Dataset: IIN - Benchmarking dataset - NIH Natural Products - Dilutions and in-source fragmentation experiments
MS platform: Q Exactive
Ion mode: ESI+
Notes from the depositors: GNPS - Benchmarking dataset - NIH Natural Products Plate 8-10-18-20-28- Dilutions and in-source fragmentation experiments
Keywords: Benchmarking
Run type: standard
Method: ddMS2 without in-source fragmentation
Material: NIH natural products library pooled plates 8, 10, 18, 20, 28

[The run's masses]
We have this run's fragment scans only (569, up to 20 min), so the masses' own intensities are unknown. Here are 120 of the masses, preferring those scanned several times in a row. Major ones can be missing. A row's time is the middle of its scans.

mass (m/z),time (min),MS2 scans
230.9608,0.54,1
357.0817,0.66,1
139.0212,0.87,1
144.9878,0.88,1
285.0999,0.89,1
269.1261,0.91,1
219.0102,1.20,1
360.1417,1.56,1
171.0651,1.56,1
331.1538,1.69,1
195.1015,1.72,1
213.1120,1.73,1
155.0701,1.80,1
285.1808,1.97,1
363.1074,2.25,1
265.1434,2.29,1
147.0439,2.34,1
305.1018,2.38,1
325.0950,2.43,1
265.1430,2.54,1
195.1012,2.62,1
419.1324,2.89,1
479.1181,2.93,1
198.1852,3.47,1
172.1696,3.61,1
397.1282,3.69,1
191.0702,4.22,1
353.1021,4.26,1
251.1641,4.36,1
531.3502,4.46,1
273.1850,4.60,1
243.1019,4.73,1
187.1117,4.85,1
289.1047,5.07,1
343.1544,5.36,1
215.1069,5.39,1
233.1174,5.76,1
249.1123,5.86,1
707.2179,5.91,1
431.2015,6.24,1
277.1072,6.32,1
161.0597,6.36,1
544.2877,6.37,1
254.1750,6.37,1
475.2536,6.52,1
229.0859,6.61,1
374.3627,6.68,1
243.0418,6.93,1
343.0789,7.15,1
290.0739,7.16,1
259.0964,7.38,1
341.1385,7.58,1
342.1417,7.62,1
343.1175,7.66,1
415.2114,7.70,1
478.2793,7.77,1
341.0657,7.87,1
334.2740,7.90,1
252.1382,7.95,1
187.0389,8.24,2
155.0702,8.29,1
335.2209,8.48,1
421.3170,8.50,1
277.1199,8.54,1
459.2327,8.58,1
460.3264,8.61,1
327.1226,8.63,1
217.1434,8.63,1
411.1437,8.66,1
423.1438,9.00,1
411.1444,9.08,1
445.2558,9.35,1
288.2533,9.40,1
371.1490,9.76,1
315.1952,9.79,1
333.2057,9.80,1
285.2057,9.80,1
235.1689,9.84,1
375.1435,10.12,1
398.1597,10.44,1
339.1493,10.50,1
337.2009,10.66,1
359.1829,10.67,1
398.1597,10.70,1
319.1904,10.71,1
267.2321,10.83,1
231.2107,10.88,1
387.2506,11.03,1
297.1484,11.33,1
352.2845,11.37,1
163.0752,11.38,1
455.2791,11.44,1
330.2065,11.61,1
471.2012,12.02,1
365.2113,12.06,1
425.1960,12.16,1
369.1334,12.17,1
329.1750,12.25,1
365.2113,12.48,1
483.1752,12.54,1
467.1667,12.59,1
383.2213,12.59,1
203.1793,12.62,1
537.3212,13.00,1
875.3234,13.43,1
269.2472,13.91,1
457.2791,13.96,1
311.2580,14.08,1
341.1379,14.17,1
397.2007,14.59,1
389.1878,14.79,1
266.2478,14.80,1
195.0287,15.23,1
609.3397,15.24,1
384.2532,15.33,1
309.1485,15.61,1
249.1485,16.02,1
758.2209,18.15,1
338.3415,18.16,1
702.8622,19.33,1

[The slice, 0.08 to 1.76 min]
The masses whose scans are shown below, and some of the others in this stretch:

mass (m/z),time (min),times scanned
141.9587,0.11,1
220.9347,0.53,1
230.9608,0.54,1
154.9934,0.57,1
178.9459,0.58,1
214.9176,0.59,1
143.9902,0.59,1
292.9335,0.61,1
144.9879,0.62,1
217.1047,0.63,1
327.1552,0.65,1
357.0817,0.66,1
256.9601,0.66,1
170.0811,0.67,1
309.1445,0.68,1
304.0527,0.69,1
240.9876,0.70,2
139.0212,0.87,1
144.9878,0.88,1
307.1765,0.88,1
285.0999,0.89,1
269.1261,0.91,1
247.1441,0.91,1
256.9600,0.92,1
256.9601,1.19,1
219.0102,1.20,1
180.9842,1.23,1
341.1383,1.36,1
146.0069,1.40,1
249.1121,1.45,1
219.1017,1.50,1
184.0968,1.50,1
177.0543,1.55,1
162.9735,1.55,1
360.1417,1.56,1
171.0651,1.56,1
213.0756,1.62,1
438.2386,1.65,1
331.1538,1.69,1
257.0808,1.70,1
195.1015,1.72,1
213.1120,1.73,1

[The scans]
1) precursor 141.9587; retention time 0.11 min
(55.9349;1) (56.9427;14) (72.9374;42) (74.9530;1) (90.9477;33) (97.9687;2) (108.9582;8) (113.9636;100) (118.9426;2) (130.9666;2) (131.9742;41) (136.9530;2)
Reads as inorganic or metal-containing ion. Estimated probability 0.80.

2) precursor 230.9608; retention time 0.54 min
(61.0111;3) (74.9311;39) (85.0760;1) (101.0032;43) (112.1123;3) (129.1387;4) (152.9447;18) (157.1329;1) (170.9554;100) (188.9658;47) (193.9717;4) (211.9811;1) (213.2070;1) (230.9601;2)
Reads as inorganic or metal-containing ion. Estimated probability 0.80.

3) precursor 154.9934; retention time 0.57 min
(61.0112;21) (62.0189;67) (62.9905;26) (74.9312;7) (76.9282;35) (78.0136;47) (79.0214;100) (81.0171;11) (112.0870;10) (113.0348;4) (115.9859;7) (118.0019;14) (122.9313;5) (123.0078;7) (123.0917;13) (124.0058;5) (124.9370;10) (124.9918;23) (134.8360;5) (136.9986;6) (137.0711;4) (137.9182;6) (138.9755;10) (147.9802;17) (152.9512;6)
Formula: undetermined. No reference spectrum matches.

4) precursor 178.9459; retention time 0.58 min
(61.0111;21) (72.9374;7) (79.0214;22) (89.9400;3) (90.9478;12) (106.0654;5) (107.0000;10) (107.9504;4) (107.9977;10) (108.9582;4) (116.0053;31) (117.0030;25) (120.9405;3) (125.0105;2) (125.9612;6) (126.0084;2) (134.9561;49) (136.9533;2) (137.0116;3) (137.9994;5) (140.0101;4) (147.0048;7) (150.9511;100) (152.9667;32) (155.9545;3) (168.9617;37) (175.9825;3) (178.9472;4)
Reads as inorganic or metal-containing ion. Estimated probability 0.80.

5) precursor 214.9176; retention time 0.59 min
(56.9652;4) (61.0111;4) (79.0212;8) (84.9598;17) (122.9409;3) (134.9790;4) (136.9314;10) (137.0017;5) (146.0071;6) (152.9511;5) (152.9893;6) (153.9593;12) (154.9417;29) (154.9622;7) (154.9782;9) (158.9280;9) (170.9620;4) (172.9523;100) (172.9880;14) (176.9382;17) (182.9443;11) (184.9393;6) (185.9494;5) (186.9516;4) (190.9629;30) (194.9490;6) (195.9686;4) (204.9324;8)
Reads as inorganic or metal-containing ion. Estimated probability 0.80.

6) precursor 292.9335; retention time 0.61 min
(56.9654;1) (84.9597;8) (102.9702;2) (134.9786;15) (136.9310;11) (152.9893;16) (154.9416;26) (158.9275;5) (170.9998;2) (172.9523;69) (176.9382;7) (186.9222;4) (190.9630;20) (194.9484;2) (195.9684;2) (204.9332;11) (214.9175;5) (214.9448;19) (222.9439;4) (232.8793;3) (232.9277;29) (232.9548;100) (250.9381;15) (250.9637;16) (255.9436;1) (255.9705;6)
Reads as inorganic or metal-containing ion. Estimated probability 0.80.

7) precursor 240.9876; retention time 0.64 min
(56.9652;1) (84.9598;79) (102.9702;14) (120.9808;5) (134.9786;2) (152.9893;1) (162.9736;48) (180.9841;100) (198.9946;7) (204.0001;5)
Reads as inorganic or metal-containing ion. A better scan would help confirm this. Estimated probability 0.78.

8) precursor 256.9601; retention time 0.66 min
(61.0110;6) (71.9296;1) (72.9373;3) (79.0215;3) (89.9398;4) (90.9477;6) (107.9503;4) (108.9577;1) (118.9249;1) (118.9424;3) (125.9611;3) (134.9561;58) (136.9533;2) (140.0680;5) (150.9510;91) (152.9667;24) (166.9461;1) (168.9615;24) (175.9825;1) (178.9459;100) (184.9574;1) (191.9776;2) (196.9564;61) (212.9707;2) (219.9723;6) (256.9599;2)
Reads as inorganic or metal-containing ion. Estimated probability 0.80.

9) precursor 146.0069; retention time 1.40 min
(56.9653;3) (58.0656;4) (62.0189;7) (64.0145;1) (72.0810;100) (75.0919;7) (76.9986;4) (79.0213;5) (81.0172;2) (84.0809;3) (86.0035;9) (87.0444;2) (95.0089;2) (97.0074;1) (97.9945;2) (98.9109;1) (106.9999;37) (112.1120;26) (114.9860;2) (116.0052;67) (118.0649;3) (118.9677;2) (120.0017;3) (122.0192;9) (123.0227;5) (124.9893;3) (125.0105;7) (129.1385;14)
Formula: undetermined. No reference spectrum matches.

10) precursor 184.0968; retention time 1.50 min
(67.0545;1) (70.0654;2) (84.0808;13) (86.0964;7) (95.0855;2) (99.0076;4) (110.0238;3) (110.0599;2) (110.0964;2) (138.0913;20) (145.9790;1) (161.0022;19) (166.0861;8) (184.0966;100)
Tentatively 4-oxo-4-piperidin-1-ylbut-2-enoic acid, O=C(O)C=CC(=O)N1CCCCC1 (C9H13NO3, [M+H]+). Estimated probability 0.57.
Structure candidates for C9H13NO3 [M+H]+, most likely first: 4-oxo-4-piperidin-1-ylbut-2-enoic acid, O=C(O)C=CC(=O)N1CCCCC1 (57%) | other (43%)
Peak formulas, by exact mass: 184.0966 precursor | 166.0861 C9H12NO2+ | 138.0913 C8H12NO+ | 110.0964 C7H12N+ | 110.0599 C6H8NO+ | 110.0238 C5H4NO2+ | 99.0076 C4H3O3+ | 95.0855 C7H11+ | 86.0964 C5H12N+ | 84.0808 C5H10N+ | 70.0654 C4H8N+

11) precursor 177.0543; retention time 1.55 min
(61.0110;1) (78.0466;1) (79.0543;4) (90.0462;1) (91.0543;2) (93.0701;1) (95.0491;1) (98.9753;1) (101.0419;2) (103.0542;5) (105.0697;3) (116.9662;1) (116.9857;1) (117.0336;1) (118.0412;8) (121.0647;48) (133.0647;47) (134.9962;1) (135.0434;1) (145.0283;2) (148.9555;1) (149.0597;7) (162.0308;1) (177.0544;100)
herniarin, C10H8O3, [M+H]+, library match (level 2). SMILES COc1ccc2ccc(=O)oc2c1.
Peak formulas, by exact mass: 177.0544 precursor | 149.0597 C9H9O2+ | 133.0647 C9H9O+ | 121.0647 C8H9O+ | 118.0412 C8H6O+• | 105.0697 C8H9+ | 103.0542 C8H7+ | 95.0491 C6H7O+ | 91.0543 C7H7+ | 79.0543 C6H7+

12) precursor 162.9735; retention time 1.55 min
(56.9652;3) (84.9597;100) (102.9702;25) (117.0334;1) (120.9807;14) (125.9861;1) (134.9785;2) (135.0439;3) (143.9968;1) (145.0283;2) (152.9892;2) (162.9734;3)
Reads as inorganic or metal-containing ion. Estimated probability 0.80.

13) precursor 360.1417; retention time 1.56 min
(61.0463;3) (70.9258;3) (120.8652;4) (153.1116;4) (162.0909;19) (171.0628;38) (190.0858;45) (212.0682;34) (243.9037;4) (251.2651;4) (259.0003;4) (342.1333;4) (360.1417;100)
By mass alone: 162.0909 C10H12NO+. Candidate ion formulas, none certain: C17H23NNaO6+, score 0.39. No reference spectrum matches.

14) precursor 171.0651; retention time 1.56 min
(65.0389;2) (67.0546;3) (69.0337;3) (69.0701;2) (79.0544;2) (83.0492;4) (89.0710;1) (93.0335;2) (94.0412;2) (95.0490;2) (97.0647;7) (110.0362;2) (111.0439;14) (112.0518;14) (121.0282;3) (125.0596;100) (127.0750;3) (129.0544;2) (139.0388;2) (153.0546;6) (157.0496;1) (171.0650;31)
The ion is C8H11O4+. Another ion of the same compound would help confirm this. Estimated probability 0.97.
Peak formulas, by exact mass: 171.0650 precursor | 153.0546 C8H9O3+ | 125.0596 C7H9O2+ | 111.0439 C6H7O2+ | 97.0647 C6H9O+

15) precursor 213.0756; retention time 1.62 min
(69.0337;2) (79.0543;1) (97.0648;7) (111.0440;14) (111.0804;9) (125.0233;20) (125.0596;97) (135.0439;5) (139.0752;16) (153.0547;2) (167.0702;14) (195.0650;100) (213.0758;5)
Ion C10H13O5+, likely [M+H]+ of C10H12O5; structure open. Estimated probability 0.99.
Structure candidates for C10H12O5 [M+H]+, most likely first: 3-(4-methoxy-6-oxopyran-2-yl)butanoic acid, COc1cc(C(C)CC(=O)O)oc(=O)c1 (17%) | 3-(4-hydroxy-6-oxopyran-2-yl)pentanoic acid, CCC(CC(=O)O)c1cc(O)cc(=O)o1 (5%) | 3-(5-methoxycarbonylfuran-2-yl)butanoic acid, COC(=O)c1ccc(C(C)CC(=O)O)o1 (5%) | other (73%)
Peak formulas, by exact mass: 213.0758 precursor | 195.0650 C10H11O4+ | 167.0702 C9H11O3+ | 139.0752 C8H11O2+ | 135.0439 C8H7O2+ | 125.0596 C7H9O2+ | 125.0233 C6H5O3+ | 111.0804 C7H11O+ | 111.0440 C6H7O2+ | 97.0648 C6H9O+

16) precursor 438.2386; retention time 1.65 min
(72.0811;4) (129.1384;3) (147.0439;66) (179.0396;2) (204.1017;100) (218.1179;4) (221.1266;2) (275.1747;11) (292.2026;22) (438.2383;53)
[M+H]+ of C25H31N3O4. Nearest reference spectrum Dicoumaroyl Spermidine, C(CNCCCCNC(=O)C=Cc1ccc(O)cc1)CNC(=O)C=Cc1ccc(O)cc1; the fit is partial, so an isomer is as likely.
Peak formulas, by exact mass: 438.2383 precursor | 292.2026 C16H26N3O2+ | 275.1747 C16H23N2O2+ | 204.1017 C12H14NO2+ | 147.0439 C9H7O2+ | 129.1384 C7H17N2+ | 72.0811 C4H10N+

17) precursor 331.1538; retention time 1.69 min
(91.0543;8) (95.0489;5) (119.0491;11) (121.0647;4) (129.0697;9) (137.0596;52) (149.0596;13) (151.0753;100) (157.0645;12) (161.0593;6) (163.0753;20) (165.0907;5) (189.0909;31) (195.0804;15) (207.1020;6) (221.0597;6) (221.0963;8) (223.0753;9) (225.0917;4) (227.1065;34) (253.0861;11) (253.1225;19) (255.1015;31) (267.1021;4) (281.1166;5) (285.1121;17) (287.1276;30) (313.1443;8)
The ion is C19H23O5+. Estimated probability 1.00.
Peak formulas, by exact mass: 287.1276 C17H19O4+ | 285.1121 C17H17O4+ | 281.1166 C18H17O3+ | 267.1021 C17H15O3+ | 255.1015 C16H15O3+ | 253.1225 C17H17O2+ | 253.0861 C16H13O3+ | 227.1065 C15H15O2+ | 225.0917 C15H13O2+ | 221.0963 C16H13O+ | 207.1020 C12H15O3+ | 195.0804 C14H11O+ | 189.0909 C12H13O2+ | 165.0907 C10H13O2+ | 163.0753 C10H11O2+ | 161.0593 C10H9O2+ | 157.0645 C11H9O+ | 151.0753 C9H11O2+ | 149.0596 C9H9O2+ | 137.0596 C8H9O2+ | 129.0697 C10H9+ | 121.0647 C8H9O+ | 119.0491 C8H7O+ | 95.0489 C6H7O+ | 91.0543 C7H7+

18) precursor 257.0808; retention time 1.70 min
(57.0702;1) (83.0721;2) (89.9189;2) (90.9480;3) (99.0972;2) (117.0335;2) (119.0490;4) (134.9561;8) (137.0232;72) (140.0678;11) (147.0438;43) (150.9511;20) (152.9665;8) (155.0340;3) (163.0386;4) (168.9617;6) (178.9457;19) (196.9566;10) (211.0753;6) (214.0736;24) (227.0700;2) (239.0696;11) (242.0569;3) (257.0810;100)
[M+H]+ of C15H12O4; a weak lead is isoliquiritigenin, O=C(C=Cc1ccc(O)cc1)c1ccc(O)cc1O or something close to it. Estimated probability 0.61.
Structure candidates for C15H12O4 [M+H]+, most likely first: isoliquiritigenin, O=C(C=Cc1ccc(O)cc1)c1ccc(O)cc1O (21%) | Liquiritigenin, O=C1CC(c2ccc(O)cc2)Oc2cc(O)ccc21 (14%) | O=C1C(=C2C=CC(O)=CC2)COc2cc(O)ccc21 (8%) | other (57%)
Peak formulas, by exact mass: 257.0810 precursor | 239.0696 C15H11O3+ | 211.0753 C14H11O2+ | 163.0386 C9H7O3+ | 155.0340 C7H7O4+ | 147.0438 C9H7O2+ | 137.0232 C7H5O3+ | 119.0490 C8H7O+

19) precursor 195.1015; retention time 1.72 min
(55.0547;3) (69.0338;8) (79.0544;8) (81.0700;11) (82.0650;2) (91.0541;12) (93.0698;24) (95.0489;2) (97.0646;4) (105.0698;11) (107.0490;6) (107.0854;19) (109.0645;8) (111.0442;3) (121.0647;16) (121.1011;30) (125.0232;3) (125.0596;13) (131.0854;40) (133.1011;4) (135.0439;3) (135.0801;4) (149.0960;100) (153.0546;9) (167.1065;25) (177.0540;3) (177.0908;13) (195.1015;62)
The ion is C11H15O3+. Estimated probability 1.00.
Peak formulas, by exact mass: 195.1015 precursor | 177.0908 C11H13O2+ | 167.1065 C10H15O2+ | 153.0546 C8H9O3+ | 149.0960 C10H13O+ | 131.0854 C10H11+ | 125.0596 C7H9O2+ | 121.1011 C9H13+ | 121.0647 C8H9O+ | 109.0645 C7H9O+ | 107.0854 C8H11+ | 107.0490 C7H7O+ | 105.0698 C8H9+ | 93.0698 C7H9+ | 91.0541 C7H7+ | 81.0700 C6H9+ | 79.0544 C6H7+ | 69.0338 C4H5O+

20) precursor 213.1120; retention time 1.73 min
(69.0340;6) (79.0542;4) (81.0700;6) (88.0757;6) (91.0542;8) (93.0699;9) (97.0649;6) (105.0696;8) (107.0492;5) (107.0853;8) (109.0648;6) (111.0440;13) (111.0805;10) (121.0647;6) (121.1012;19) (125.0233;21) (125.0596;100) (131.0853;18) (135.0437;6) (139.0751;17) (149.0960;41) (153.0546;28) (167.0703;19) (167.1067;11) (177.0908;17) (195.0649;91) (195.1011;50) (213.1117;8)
Ion C11H17O4+, likely [M+H]+ of C11H16O4; structure open. Estimated probability 0.92.
Peak formulas, by exact mass: 213.1117 precursor | 195.1011 C11H15O3+ | 177.0908 C11H13O2+ | 167.1067 C10H15O2+ | 167.0703 C9H11O3+ | 153.0546 C8H9O3+ | 149.0960 C10H13O+ | 139.0751 C8H11O2+ | 135.0437 C8H7O2+ | 131.0853 C10H11+ | 125.0596 C7H9O2+ | 125.0233 C6H5O3+ | 121.1012 C9H13+ | 121.0647 C8H9O+ | 111.0805 C7H11O+ | 111.0440 C6H7O2+ | 109.0648 C7H9O+ | 107.0853 C8H11+ | 107.0492 C7H7O+ | 105.0696 C8H9+ | 97.0649 C6H9O+ | 93.0699 C7H9+ | 91.0542 C7H7+ | 81.0700 C6H9+ | 69.0340 C4H5O+

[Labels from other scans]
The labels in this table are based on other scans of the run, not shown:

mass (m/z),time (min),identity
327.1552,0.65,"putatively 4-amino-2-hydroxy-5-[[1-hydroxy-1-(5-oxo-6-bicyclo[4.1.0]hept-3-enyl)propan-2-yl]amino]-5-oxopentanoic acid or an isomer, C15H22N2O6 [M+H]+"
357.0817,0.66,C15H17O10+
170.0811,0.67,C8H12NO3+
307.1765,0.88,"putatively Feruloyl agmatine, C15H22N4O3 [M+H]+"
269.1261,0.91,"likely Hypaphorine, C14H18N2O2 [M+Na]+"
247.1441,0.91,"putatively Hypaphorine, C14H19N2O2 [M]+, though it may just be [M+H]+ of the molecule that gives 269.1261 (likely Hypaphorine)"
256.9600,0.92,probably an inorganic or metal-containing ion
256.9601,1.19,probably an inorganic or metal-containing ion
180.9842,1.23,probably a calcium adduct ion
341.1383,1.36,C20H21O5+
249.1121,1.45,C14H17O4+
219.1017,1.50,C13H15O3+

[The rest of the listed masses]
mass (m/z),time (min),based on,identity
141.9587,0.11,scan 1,probably an inorganic or metal-containing ion
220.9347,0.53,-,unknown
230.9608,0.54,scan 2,probably an inorganic or metal-containing ion
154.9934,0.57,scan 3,unknown
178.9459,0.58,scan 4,probably an inorganic or metal-containing ion
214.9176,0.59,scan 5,probably an inorganic or metal-containing ion
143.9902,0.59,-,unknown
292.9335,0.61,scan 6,probably an inorganic or metal-containing ion
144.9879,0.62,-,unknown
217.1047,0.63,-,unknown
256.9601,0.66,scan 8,probably an inorganic or metal-containing ion
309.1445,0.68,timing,probably [M+H-H2O]+ of the molecule that gives 327.1552 (C15H22N2O6)
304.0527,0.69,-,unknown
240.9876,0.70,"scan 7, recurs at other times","probably an inorganic or metal-containing ion (perhaps background, or a peak's tail)"
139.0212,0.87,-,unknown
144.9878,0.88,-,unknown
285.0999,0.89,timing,probably [M+K]+ of the molecule that gives 269.1261 (likely Hypaphorine)
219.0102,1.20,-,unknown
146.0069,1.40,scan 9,unknown
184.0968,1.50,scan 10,"tentatively 4-oxo-4-piperidin-1-ylbut-2-enoic acid, C9H13NO3 [M+H]+"
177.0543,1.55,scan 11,"putatively herniarin, C10H8O3 [M+H]+"
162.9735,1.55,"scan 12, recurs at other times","probably an inorganic or metal-containing ion (perhaps background, or a peak's tail)"
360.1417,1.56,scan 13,unknown
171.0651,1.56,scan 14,probably C8H11O4+
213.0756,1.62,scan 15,probably C10H12O5 [M+H]+
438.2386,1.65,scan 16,"tentatively Dicoumaroyl Spermidine or an isomer, C25H31N3O4 [M+H]+"
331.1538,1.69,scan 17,C19H23O5+
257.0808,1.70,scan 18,"tentatively isoliquiritigenin or an isomer, C15H12O4 [M+H]+"
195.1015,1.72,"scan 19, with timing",probably [M+H-H2O]+ of the molecule that gives 213.1120 (C11H16O4)
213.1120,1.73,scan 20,probably C11H16O4 [M+H]+

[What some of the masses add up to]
- At 0.65 min, 2 masses probably come from one molecule, putatively 4-amino-2-hydroxy-5-[[1-hydroxy-1-(5-oxo-6-bicyclo[4.1.0]hept-3-enyl)propan-2-yl]amino]-5-oxopentanoic acid or an isomer (C15H22N2O6): 327.1552 [M+H]+ and 309.1445 [M+H-H2O]+.
- At 0.91 min, 2 masses probably come from one molecule, likely Hypaphorine (C14H18N2O2): 269.1261 [M+Na]+ and 285.0999 [M+K]+.
- At 1.73 min, 2 masses probably come from one molecule, C11H16O4: 213.1120 [M+H]+ and 195.1015 [M+H-H2O]+.